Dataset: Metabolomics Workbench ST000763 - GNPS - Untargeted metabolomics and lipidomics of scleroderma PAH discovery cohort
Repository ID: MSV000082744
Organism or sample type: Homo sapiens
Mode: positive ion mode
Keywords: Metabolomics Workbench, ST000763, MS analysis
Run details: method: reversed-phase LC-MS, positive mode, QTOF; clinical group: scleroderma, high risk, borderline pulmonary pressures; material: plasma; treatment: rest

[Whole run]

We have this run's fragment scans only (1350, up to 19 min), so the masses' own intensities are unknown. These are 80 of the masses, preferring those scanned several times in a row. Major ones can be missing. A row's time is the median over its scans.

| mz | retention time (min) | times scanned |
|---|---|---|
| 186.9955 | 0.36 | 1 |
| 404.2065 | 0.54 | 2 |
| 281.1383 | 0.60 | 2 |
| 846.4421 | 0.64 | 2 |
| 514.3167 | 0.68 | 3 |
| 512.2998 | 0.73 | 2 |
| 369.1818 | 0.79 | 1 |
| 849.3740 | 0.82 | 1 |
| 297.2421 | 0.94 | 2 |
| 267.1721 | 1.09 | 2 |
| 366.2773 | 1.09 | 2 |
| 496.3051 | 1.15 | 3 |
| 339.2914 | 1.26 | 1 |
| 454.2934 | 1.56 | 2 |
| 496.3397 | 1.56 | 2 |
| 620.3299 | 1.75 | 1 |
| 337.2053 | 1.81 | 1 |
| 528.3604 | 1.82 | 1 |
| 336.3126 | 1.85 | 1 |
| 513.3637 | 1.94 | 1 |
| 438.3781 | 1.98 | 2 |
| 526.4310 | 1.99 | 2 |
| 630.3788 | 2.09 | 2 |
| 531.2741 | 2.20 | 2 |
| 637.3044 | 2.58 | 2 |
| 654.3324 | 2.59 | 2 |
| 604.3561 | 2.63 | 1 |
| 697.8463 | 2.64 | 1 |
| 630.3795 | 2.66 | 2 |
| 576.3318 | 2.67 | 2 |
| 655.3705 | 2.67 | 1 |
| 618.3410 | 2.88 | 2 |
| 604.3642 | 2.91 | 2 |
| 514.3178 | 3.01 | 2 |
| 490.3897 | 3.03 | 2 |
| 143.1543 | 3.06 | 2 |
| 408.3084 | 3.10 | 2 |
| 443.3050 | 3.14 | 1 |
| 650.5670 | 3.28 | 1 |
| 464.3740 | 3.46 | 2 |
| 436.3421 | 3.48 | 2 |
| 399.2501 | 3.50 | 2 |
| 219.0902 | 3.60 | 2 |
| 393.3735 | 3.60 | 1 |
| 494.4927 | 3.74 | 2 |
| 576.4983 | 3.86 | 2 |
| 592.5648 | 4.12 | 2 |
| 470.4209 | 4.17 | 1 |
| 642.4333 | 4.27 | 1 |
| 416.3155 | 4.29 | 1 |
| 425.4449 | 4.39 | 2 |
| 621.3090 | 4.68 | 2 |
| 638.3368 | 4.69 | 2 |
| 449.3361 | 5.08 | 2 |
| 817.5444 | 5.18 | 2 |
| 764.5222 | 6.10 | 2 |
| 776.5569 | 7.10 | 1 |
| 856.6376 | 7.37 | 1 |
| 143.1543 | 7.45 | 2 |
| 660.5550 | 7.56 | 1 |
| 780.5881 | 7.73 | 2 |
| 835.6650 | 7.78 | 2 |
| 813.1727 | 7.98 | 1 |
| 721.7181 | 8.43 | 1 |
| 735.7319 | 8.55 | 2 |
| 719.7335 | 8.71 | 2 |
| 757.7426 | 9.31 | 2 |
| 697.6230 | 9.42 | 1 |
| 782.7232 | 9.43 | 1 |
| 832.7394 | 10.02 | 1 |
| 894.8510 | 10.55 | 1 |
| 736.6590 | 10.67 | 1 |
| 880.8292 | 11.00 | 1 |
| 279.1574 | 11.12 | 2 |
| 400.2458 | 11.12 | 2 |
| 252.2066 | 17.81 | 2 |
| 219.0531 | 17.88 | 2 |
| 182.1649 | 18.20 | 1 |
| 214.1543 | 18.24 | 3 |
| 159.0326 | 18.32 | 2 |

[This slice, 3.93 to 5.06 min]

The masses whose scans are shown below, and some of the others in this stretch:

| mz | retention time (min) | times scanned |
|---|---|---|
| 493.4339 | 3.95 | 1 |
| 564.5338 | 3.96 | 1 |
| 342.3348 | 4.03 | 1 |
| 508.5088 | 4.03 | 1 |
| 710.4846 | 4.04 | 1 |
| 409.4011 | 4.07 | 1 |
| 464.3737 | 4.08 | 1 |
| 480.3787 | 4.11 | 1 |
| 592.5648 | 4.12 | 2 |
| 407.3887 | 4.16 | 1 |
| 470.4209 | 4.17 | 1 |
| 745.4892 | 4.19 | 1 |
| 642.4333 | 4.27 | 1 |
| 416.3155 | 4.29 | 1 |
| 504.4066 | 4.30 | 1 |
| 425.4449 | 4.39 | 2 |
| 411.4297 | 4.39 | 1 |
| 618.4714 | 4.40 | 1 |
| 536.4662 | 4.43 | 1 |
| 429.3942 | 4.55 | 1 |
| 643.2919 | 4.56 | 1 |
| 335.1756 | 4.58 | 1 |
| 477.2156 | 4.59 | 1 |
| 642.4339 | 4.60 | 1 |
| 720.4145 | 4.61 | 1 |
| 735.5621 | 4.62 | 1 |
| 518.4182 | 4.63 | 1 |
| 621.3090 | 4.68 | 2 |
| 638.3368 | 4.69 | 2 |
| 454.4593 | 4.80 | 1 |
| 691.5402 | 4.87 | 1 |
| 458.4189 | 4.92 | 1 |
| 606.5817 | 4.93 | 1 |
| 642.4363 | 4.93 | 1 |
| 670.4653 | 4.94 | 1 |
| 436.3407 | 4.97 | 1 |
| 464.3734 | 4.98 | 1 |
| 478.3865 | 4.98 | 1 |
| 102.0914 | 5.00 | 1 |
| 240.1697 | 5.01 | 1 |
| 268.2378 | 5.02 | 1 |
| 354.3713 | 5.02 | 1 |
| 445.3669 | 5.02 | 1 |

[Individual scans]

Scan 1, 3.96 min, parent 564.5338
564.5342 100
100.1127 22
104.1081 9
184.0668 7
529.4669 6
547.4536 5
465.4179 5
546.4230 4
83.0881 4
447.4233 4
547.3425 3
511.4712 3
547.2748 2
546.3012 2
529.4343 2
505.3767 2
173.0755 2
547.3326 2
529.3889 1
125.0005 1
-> Fragments with one fitting formula: 104.1081 C5H14NO+, 100.1127 C6H14N+. Formula: undetermined. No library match.

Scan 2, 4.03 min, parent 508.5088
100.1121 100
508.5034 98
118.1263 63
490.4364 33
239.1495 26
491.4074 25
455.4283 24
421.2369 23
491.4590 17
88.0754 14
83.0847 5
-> Fragments with one fitting formula: 100.1121 C6H14N+, 88.0754 C4H10NO+, 83.0847 C6H11+. Formula: undetermined. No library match.

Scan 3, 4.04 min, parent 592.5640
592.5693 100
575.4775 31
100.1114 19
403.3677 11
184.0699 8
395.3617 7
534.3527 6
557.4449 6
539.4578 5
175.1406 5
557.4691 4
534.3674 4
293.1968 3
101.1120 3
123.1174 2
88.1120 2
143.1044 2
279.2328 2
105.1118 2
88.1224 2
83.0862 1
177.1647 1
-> Fragments with one fitting formula: 123.1174 C9H15+, 100.1114 C6H14N+, 88.1120 C5H14N+. Formula: undetermined. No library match.

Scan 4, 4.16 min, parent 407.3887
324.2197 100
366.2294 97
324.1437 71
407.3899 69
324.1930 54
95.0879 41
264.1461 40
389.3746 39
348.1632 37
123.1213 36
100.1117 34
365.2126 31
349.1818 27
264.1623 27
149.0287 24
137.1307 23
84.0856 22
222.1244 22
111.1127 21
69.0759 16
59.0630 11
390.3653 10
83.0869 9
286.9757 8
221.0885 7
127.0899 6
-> Fragments with one fitting formula: 100.1117 C6H14N+, 83.0869 C6H11+. Formula: undetermined. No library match.

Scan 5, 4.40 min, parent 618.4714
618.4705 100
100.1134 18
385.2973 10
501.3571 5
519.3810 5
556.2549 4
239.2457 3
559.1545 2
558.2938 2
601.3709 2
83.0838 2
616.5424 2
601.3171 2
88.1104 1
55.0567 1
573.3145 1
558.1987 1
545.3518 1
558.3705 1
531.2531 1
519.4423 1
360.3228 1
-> Fragments with one fitting formula: 100.1134 C6H14N+. Tentative formulas, best first: C37H64NO6+, score 0.14. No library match.

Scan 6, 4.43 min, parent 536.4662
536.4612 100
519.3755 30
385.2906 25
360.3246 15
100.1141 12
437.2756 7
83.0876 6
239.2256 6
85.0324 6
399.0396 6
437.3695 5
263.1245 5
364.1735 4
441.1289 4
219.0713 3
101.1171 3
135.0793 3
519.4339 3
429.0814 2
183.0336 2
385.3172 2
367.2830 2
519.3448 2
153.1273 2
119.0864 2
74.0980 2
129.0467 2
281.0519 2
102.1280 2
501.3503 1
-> Fragments with one fitting formula: 119.0864 C9H11+, 102.1280 C6H16N+. Formula: undetermined. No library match.

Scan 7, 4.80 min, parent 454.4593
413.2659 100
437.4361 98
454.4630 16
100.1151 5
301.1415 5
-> Tentative composition C29H60NO2+.

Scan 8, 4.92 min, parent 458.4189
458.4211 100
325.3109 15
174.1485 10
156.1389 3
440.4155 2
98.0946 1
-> C27H56NO4+; most likely C27H55NO4 as [M+H]+. No structure assigned. (p = 0.87). Likely class: Fatty Acyls. A better scan would help confirm this.
Peak formulas, by exact mass:
- 458.4211 precursor
- 325.3109 C21H41O2+
- 174.1485 C9H20NO2+
- 156.1389 C9H18NO+

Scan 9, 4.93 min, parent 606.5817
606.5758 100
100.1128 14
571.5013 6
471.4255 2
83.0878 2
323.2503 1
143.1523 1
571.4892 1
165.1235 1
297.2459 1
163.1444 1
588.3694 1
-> Fragments with one fitting formula: 165.1235 C6H17N2O3+, 100.1128 C6H14N+. Formula: undetermined. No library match.

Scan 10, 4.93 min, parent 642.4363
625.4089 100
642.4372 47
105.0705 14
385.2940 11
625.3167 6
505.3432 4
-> Tentative composition C38H60NO7+. (p = 0.51).
Chance of each structure for C38H56O7 [M+NH4]+:
- CCCCCCCCCCCCCCCC(=O)OCC(O)C1OC(c2ccc(C)cc2)OC2COC(c3ccc(C)cc3)OC21 (in silico), p=10%
- none of these, p=90%
Peak formulas, by exact mass:
- 642.4372 precursor
- 625.4089 C38H57O7+
- 385.2940 C22H41O5+
- 105.0705 C8H9+

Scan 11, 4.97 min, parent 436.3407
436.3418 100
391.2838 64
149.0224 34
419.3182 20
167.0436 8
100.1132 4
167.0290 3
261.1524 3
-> C26H46NO4+; most likely C26H42O4 as [M+NH4]+. No structure assigned. (p = 0.88). Likely class: Benzene and substituted derivatives. A better scan would help confirm this.
Peak formulas, by exact mass:
- 436.3418 precursor
- 419.3182 C26H43O4+
- 391.2838 C24H39O4+

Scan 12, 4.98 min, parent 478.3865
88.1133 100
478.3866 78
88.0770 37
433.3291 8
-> Tentative composition C29H52NO4+. (p = 0.87).
Peak formulas, by exact mass:
- 478.3866 precursor
- 433.3291 C27H45O4+
- 88.1133 C5H14N+
- 88.0770 C4H10NO+

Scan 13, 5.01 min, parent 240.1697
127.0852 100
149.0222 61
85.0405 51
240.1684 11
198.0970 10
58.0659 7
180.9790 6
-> Fragments with one fitting formula: 85.0405 C3H5N2O+, 58.0659 C3H8N+. Formula: undetermined. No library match.

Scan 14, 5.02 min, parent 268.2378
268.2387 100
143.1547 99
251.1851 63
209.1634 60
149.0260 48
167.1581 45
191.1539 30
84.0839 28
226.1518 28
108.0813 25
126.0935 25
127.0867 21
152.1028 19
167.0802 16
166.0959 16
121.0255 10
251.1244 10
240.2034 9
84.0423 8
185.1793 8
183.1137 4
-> Fragments with one fitting formula: 143.1547 C8H19N2+, 108.0813 C7H10N+. Formula: undetermined. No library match.

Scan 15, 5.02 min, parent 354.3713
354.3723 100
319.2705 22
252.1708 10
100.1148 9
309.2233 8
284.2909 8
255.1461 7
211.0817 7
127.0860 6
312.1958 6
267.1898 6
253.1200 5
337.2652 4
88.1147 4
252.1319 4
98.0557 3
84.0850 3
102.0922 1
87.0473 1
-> Tentative composition C23H48NO+. A better scan would help confirm this.

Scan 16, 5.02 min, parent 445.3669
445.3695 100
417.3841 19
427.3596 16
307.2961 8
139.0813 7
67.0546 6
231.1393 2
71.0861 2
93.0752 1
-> The ion is C29H49O3+. A better scan would help confirm this.

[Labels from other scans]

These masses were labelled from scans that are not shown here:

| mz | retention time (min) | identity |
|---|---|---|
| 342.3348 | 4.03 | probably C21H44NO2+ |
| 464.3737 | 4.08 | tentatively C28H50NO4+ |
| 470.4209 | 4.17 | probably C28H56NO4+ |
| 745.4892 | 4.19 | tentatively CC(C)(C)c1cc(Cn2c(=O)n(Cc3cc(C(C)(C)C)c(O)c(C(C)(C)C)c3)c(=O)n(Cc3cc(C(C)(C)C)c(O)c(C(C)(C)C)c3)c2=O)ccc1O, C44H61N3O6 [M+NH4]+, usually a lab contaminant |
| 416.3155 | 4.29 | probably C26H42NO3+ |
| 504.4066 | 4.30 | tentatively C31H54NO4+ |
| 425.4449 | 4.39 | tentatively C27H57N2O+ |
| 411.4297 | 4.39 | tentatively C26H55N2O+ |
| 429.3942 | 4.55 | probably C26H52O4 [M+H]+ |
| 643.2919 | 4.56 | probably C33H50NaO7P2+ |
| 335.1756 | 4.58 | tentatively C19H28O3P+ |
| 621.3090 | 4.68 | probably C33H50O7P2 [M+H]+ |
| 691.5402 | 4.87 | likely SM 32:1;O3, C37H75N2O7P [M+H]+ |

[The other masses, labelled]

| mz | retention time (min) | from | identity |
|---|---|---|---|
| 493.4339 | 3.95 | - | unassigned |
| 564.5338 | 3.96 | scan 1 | unassigned |
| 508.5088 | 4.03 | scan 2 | unassigned |
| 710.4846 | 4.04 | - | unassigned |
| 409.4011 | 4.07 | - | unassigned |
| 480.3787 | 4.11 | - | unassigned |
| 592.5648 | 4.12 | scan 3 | unassigned |
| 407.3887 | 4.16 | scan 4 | unassigned |
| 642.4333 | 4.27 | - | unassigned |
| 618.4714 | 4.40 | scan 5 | unassigned |
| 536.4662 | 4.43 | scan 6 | unassigned |
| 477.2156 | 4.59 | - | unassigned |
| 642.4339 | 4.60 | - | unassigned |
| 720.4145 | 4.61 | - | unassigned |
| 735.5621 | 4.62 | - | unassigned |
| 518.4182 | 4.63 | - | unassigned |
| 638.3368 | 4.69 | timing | probably [M+NH4]+ of the molecule that gives 621.3090 (C33H50O7P2) |
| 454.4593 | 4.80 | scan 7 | tentatively C29H60NO2+ |
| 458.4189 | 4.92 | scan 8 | probably C27H55NO4 [M+H]+ |
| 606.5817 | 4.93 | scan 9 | unassigned |
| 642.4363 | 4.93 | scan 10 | tentatively C38H60NO7+ |
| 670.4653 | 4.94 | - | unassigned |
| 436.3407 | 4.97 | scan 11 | probably C26H42O4 [M+NH4]+ |
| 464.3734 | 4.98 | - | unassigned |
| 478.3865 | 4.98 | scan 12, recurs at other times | tentatively C29H52NO4+ (perhaps background, or a peak's tail) |
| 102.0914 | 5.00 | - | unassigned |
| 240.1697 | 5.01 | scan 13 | unassigned |
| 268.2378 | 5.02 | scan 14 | unassigned |
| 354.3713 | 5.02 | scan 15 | tentatively C23H48NO+ |
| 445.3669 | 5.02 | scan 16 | probably C29H49O3+ |

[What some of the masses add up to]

- At 4.68 min, 2 masses probably come from one molecule, C33H50O7P2: 621.3090 [M+H]+ and 638.3368 [M+NH4]+.